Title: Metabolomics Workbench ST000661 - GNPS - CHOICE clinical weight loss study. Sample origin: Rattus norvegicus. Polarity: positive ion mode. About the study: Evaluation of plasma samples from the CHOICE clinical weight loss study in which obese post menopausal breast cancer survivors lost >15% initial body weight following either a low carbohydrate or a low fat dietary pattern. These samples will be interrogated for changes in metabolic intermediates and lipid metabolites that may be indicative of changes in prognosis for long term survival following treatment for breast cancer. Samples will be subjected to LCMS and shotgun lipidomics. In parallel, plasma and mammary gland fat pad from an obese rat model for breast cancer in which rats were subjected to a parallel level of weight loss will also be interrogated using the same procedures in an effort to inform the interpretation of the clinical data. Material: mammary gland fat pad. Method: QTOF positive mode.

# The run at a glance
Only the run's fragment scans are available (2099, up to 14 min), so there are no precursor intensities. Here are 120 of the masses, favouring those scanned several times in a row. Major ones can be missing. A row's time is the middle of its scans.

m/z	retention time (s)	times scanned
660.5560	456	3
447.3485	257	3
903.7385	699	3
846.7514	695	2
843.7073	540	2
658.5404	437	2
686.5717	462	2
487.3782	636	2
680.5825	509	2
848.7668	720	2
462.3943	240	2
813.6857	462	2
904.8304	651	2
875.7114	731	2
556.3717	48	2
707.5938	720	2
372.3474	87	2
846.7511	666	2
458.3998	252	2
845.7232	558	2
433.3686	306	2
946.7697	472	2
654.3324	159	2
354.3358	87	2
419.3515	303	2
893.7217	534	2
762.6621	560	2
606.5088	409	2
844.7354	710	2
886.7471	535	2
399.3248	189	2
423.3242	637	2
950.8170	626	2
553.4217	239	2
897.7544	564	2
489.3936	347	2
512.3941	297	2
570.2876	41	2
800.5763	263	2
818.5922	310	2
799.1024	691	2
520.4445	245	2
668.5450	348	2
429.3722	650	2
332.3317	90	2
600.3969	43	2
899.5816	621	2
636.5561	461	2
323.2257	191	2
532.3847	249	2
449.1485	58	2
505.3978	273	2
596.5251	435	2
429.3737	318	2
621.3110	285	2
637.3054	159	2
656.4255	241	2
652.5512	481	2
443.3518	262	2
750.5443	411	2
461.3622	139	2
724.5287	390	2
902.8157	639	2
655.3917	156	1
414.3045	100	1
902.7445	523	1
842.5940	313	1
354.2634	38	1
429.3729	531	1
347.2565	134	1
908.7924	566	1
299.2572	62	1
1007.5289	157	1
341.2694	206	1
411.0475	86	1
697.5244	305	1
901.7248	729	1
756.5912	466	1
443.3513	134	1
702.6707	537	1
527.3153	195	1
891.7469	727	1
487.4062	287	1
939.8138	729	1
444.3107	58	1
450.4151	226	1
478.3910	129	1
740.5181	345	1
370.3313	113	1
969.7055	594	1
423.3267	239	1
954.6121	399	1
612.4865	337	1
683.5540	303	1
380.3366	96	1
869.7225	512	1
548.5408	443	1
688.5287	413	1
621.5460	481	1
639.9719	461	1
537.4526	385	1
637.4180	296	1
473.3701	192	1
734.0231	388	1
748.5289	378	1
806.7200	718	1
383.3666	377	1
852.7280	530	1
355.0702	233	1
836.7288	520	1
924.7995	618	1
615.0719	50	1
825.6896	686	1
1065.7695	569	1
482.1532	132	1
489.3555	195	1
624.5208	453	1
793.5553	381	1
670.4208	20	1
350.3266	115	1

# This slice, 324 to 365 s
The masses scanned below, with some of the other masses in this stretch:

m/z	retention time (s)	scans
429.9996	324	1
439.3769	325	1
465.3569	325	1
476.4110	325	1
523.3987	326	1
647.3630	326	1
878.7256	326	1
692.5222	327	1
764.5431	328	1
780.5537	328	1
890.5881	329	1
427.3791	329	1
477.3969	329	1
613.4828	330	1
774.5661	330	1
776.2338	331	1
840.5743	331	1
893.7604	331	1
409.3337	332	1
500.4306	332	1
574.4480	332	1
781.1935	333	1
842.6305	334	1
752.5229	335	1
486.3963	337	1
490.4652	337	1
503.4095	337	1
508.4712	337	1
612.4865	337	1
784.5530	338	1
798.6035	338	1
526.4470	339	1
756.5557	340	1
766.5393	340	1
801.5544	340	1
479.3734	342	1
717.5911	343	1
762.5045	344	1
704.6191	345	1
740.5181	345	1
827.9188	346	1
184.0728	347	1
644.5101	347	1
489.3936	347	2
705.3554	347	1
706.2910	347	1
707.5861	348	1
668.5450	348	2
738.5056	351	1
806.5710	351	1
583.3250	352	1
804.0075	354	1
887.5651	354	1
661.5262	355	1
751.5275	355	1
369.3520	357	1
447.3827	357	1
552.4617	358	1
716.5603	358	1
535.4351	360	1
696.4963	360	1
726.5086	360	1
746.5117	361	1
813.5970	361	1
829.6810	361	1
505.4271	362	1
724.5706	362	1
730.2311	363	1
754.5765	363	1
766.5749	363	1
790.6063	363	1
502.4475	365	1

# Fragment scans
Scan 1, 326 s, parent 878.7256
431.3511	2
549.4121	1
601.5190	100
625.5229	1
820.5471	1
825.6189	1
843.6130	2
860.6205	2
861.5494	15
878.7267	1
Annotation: Composition C56H96NO6+; not identified further. This ion alone may not settle the call. (p = 0.93).
Peak assignments: 601.5190: C39H69O4+ | 878.7267: precursor

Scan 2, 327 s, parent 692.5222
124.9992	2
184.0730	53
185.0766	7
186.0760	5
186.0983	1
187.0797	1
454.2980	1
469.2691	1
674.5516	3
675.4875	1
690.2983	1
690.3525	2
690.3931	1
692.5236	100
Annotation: [M+H]+ of PC 29:0, C37H74NO8P (rule-based lipid annotation). Sum composition; the individual chains are not resolved.
Peak assignments: 184.0730: C5H15NO4P+ | 692.5236: precursor

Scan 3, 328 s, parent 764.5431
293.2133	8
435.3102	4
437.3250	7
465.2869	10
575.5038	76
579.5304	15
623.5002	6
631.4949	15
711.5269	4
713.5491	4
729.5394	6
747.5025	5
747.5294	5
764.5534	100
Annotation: Level 3: PG 34:2 | C40H75O10P | [M+NH4]+.
Peak assignments: 293.2133: C18H29O3+ | 437.3250: C26H45O5+ | 575.5038: C37H67O4+ | 623.5002: C34H72O7P+ | 631.4949: C39H67O6+ | 764.5534: precursor

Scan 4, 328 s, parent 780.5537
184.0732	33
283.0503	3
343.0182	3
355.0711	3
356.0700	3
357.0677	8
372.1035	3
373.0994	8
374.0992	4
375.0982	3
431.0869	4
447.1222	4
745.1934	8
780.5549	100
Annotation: phosphatidylcholine; PC 36:5; C44H78NO8P; [M+H]+. Only the total of carbons and double bonds is known.
Peak assignments: 184.0732: C5H15NO4P+ | 283.0503: C16H12O3P+ | 375.0982: C19H20O6P+ | 780.5549: precursor

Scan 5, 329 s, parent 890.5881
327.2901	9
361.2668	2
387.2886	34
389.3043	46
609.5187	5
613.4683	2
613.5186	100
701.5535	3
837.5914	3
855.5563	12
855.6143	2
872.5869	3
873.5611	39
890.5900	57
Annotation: Ion C50H85NO10P+, likely [M+NH4]+ of C50H81O10P; structure open. (p = 0.91). Class: Glycerophospholipids.
Peak assignments: 327.2901: C20H39O3+ | 387.2886: C25H39O3+ | 389.3043: C25H41O3+ | 613.5186: C40H69O4+ | 855.5563: C50H80O9P+ | 873.5611: C50H82O10P+ | 890.5900: precursor

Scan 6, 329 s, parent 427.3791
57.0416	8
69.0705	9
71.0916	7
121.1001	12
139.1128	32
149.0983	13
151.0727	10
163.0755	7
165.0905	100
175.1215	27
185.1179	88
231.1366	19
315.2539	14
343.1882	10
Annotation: Ion C26H51O4+, likely [M+H]+ of C26H50O4; structure open. (p = 0.92).
Peak assignments: 69.0705: C5H9+ | 139.1128: C9H15O+ | 165.0905: C10H13O2+ | 185.1179: C10H17O3+ | 315.2539: C18H35O4+
Chance of each structure for C26H50O4 [M+H]+: Dioctyl sebacate, CCCCCCCCOC(=O)CCCCCCCCC(=O)OCCCCCCCC, p=0.25 | bis (2ethylhexyl) sebacate, CCCCC(CC)COC(=O)CCCCCCCCC(=O)OCC(CC)CCCC, p=0.09 | bis(2,2,4-trimethylpentyl) decanedioate, CC(C)CC(C)(C)COC(=O)CCCCCCCCC(=O)OCC(C)(C)CC(C)C, p=0.06 | bis(2-propylpentyl) decanedioate, CCCC(CCC)COC(=O)CCCCCCCCC(=O)OCC(CCC)CCC, p=0.04 | bis(6-methylheptyl) decanedioate, CC(C)CCCCCOC(=O)CCCCCCCCC(=O)OCCCCCC(C)C, p=0.03 | not listed, p=0.53

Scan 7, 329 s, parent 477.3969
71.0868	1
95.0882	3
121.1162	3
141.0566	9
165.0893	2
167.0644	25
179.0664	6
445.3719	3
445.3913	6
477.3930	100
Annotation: Precursor loses CH4O to 445.3719. By mass alone: 71.0868 C5H11+. Formula: undetermined. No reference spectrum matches.

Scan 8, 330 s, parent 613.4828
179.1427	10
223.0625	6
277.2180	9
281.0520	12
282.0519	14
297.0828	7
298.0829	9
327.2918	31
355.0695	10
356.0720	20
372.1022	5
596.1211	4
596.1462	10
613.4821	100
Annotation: Formula: undetermined. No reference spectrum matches.

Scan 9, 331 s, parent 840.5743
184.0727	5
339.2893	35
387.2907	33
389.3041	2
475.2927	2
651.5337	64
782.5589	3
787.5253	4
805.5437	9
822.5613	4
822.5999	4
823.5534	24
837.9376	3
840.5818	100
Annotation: Lipid: PG 40:6 (C46H79O10P, [M+NH4]+).
Peak assignments: 339.2893: C21H39O3+ | 387.2907: C25H39O3+ | 787.5253: C46H76O8P+ | 805.5437: C46H78O9P+ | 822.5613: C46H81NO9P+ | 823.5534: C46H80O10P+ | 840.5818: precursor

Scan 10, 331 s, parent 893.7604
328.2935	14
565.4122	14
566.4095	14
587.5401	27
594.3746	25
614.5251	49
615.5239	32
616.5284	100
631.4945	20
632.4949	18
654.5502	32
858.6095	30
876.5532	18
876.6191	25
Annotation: Ion formula probably C58H101O6+.

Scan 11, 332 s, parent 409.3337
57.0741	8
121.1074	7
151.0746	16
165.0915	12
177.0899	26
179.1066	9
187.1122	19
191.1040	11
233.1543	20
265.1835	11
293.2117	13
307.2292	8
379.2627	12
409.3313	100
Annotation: Formula: undetermined. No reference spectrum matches.

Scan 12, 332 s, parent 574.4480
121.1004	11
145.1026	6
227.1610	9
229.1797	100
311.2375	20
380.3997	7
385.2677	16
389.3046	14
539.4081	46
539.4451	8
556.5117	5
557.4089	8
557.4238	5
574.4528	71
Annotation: Formula: undetermined. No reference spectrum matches. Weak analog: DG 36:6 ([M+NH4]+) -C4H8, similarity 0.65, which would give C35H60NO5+.

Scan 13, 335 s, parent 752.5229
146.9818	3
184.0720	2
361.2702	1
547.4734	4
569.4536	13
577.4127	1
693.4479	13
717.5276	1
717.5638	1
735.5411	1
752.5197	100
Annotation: Ion C40H76NNaO8P+, likely [M+Na]+ of C40H76NO8P; structure open. (p = 0.97).
Peak assignments: 146.9818: C2H5NaO4P+ | 361.2702: C21H38NaO3+ | 693.4479: C37H67NaO8P+ | 752.5197: precursor

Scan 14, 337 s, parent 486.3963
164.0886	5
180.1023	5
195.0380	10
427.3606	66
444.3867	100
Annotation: Precursor loses C2H2O to 444.3867. Formula candidates: C31H52NO3+ 0.18; C28H56NO3S+ 0.14. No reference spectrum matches.

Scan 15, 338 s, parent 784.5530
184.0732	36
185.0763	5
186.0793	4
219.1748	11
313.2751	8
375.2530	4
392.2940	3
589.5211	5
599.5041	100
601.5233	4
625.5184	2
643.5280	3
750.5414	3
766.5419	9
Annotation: Ion formula probably C43H79NO9P+.
Peak assignments: 184.0732: C5H15NO4P+ | 219.1748: C15H23O+ | 313.2751: C19H37O3+ | 589.5211: C38H69O4+ | 599.5041: C39H67O4+ | 766.5419: C43H77NO8P+

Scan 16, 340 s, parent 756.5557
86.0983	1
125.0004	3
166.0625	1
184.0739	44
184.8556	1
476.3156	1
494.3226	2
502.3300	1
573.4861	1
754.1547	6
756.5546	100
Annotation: Fragments are those of a phosphatidylcholine. Mass fits PC 34:3, C42H78NO8P, as [M+H]+. Sum composition; the individual chains are not resolved.
Peak assignments: 125.0004: C2H6O4P+ | 184.0739: C5H15NO4P+ | 756.5546: precursor

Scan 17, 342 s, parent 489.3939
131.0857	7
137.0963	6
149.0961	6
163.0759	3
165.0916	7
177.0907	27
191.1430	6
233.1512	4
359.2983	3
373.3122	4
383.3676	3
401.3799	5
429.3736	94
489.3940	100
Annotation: Composition C31H53O4+; not identified further. (p = 0.98).
Peak assignments: 131.0857: C10H11+ | 137.0963: C9H13O+ | 149.0961: C10H13O+ | 165.0916: C10H13O2+ | 177.0907: C11H13O2+ | 191.1430: C13H19O+ | 373.3122: C25H41O2+ | 401.3799: C28H49O+ | 429.3736: C29H49O2+ | 489.3940: precursor

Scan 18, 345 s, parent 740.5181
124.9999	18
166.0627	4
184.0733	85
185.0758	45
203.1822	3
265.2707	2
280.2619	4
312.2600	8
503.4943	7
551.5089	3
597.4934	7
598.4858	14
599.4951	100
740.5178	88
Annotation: Composition C41H75NO8P+; not identified further. (p = 1.00).
Peak assignments: 124.9999: C2H6O4P+ | 184.0733: C5H15NO4P+ | 598.4858: C38H64NO4+ | 740.5178: precursor

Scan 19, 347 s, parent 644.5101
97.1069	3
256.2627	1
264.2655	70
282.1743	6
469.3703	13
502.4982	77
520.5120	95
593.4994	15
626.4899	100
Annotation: Ion formula probably C36H70NO8+.

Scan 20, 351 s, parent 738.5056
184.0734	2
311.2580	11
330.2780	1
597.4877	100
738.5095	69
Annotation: Composition C41H73NO8P+; not identified further. (p = 0.99). Class: Glycerophospholipids.
Peak assignments: 311.2580: C19H35O3+ | 597.4877: C39H65O4+ | 738.5095: precursor

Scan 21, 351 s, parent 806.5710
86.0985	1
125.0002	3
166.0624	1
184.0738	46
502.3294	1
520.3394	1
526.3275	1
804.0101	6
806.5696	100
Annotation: [M+H]+ of PC 38:6, C46H80NO8P (rule-based lipid annotation).
Peak assignments: 125.0002: C2H6O4P+ | 184.0738: C5H15NO4P+ | 806.5696: precursor

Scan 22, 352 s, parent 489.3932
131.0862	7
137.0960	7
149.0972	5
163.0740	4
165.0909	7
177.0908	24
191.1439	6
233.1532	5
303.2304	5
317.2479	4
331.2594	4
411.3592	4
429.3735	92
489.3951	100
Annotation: Composition C31H53O4+; not identified further. (p = 0.98).
Peak assignments: 131.0862: C10H11+ | 137.0960: C9H13O+ | 149.0972: C10H13O+ | 165.0909: C10H13O2+ | 177.0908: C11H13O2+ | 191.1439: C13H19O+ | 233.1532: C15H21O2+ | 303.2304: C20H31O2+ | 317.2479: C21H33O2+ | 429.3735: C29H49O2+ | 489.3951: precursor

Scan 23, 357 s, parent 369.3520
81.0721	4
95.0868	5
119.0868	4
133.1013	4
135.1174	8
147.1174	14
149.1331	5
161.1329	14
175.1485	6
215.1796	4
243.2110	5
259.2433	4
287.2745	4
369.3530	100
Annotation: Composition C27H45+; not identified further. (p = 1.00).
Peak assignments: 95.0868: C7H11+ | 119.0868: C9H11+ | 133.1013: C10H13+ | 135.1174: C10H15+ | 147.1174: C11H15+ | 149.1331: C11H17+ | 161.1329: C12H17+ | 175.1485: C13H19+ | 215.1796: C16H23+ | 243.2110: C18H27+ | 259.2433: C19H31+ | 287.2745: C21H35+ | 369.3530: precursor

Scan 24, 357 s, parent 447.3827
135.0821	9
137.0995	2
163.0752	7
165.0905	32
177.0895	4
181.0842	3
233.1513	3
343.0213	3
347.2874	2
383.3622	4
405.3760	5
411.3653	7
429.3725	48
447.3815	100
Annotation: Composition C29H51O3+; not identified further. This ion alone may not settle the call. (p = 0.91).
Peak assignments: 163.0752: C10H11O2+ | 165.0905: C10H13O2+ | 405.3760: C27H49O2+ | 411.3653: C29H47O+ | 429.3725: C29H49O2+ | 447.3815: precursor

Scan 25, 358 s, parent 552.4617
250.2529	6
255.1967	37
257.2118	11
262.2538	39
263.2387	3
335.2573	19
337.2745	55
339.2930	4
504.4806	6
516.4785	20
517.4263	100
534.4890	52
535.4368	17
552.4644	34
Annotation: Composition C33H62NO5+; not identified further. (p = 0.99).
Peak assignments: 250.2529: C17H32N+ | 255.1967: C15H27O3+ | 257.2118: C15H29O3+ | 262.2538: C18H32N+ | 335.2573: C21H35O3+ | 337.2745: C21H37O3+ | 517.4263: C33H57O4+ | 535.4368: C33H59O5+ | 552.4644: precursor

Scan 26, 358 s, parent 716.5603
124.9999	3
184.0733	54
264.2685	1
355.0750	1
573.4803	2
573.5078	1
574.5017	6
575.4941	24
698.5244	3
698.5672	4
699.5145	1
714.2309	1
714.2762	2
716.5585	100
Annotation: Level 3: PC O-32:2 | C40H78NO7P | [M+H]+. Sum composition; the individual chains are not resolved.
Peak assignments: 124.9999: C2H6O4P+ | 184.0733: C5H15NO4P+ | 716.5585: precursor

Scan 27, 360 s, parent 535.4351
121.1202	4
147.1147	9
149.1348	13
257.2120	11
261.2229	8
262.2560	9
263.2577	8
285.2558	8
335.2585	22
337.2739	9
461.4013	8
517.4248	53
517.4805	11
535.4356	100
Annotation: Ion formula probably C33H59O5+.
Peak assignments: 257.2120: C15H29O3+ | 261.2229: C18H29O+ | 335.2585: C21H35O3+ | 337.2739: C21H37O3+ | 461.4013: C30H53O3+ | 517.4248: C33H57O4+ | 535.4356: precursor

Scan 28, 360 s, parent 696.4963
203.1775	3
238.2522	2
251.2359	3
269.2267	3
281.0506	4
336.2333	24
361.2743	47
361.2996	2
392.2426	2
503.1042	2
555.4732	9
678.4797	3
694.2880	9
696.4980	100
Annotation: Tentatively the lipid PE O-34:5 (C39H70NO7P, [M+H]+). (p = 0.53).
Peak assignments: 238.2522: C16H32N+ | 251.2359: C17H31O+ | 269.2267: C20H29+ | 336.2333: C23H30NO+ | 361.2743: C23H37O3+ | 696.4980: precursor

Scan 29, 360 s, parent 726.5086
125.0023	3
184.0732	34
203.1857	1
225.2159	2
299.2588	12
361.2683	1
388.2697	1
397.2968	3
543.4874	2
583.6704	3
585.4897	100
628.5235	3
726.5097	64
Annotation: Composition C40H73NO8P+; not identified further. (p = 0.97).
Peak assignments: 184.0732: C5H15NO4P+ | 299.2588: C18H35O3+ | 585.4897: C38H65O4+ | 726.5097: precursor

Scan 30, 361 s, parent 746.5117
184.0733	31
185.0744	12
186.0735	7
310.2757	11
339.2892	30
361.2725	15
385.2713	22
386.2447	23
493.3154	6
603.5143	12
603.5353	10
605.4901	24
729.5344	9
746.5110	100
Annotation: Ion formula probably C43H73NO7P+. (p = 0.78).
Peak assignments: 184.0733: C5H15NO4P+ | 310.2757: C19H36NO2+ | 339.2892: C21H39O3+ | 361.2725: C23H37O3+ | 385.2713: C18H42O6P+ | 386.2447: C20H37NO4P+ | 603.5143: C42H67O2+ | 603.5353: C39H71O4+ | 746.5110: precursor

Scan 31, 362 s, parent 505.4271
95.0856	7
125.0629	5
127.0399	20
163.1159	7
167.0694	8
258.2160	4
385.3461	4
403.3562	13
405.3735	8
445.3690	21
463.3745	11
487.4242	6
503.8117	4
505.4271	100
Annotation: By mass alone: 127.0399 C6H7O3+, 95.0856 C7H11+. Formula: undetermined. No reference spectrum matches.

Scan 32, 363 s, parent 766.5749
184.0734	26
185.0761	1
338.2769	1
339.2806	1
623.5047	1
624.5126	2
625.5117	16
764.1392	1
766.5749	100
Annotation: ether phosphatidylcholine; PC O-36:5; C44H80NO7P; [M+H]+. Only the total of carbons and double bonds is known.
Peak assignments: 184.0734: C5H15NO4P+ | 624.5126: C37H71NO4P+ | 766.5749: precursor

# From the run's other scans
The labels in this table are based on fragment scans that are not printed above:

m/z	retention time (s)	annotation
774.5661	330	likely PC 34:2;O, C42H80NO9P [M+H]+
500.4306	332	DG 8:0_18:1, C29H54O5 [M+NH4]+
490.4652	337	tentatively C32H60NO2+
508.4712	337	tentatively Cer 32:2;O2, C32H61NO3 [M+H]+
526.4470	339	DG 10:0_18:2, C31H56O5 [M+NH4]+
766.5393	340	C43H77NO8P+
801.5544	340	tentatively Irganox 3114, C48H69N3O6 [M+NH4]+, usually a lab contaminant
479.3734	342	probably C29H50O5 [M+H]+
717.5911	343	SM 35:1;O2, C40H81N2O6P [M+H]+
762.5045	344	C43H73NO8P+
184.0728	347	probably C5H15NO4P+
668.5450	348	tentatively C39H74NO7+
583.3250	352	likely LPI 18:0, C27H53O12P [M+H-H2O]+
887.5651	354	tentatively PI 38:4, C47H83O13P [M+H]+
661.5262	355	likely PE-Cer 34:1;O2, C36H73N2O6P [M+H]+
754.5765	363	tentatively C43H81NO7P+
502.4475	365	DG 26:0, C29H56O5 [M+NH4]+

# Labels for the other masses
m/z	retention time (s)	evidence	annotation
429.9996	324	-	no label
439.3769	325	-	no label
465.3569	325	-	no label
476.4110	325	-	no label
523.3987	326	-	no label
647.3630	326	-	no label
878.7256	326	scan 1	probably C56H96NO6+
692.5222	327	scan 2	PC 29:0, C37H74NO8P [M+H]+
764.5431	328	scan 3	PG 34:2 or its isomer BMP, C40H75O10P [M+NH4]+
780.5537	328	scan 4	PC 36:5, C44H78NO8P [M+H]+
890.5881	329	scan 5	probably C50H81O10P [M+NH4]+
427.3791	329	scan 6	probably C26H50O4 [M+H]+
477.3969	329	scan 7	no label
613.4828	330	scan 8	no label
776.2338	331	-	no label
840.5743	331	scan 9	PG 40:6 or its isomer BMP, C46H79O10P [M+NH4]+
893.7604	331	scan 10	tentatively C58H101O6+
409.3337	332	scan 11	no label
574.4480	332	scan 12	no label
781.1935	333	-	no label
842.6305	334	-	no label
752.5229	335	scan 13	probably C40H76NO8P [M+Na]+
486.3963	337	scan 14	no label
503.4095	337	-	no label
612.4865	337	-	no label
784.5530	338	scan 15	tentatively C43H79NO9P+
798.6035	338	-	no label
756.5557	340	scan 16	PC 34:3, C42H78NO8P [M+H]+
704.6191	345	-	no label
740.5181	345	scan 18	C41H75NO8P+
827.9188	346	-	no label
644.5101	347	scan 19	tentatively C36H70NO8+
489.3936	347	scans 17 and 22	C31H53O4+
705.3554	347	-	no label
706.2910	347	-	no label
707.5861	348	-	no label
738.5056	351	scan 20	C41H73NO8P+
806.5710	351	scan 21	PC 38:6, C46H80NO8P [M+H]+
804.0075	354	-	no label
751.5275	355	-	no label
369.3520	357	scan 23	C27H45+
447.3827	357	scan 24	probably C29H51O3+
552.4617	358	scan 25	C33H62NO5+
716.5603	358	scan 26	PC O-32:2, C40H78NO7P [M+H]+
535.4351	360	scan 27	tentatively C33H59O5+
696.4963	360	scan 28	tentatively PE O-34:5, C39H70NO7P [M+H]+
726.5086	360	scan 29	C40H73NO8P+
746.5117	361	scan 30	tentatively C43H73NO7P+
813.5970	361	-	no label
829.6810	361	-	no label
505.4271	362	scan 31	no label
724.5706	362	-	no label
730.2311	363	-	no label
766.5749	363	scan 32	PC O-36:5, C44H80NO7P [M+H]+
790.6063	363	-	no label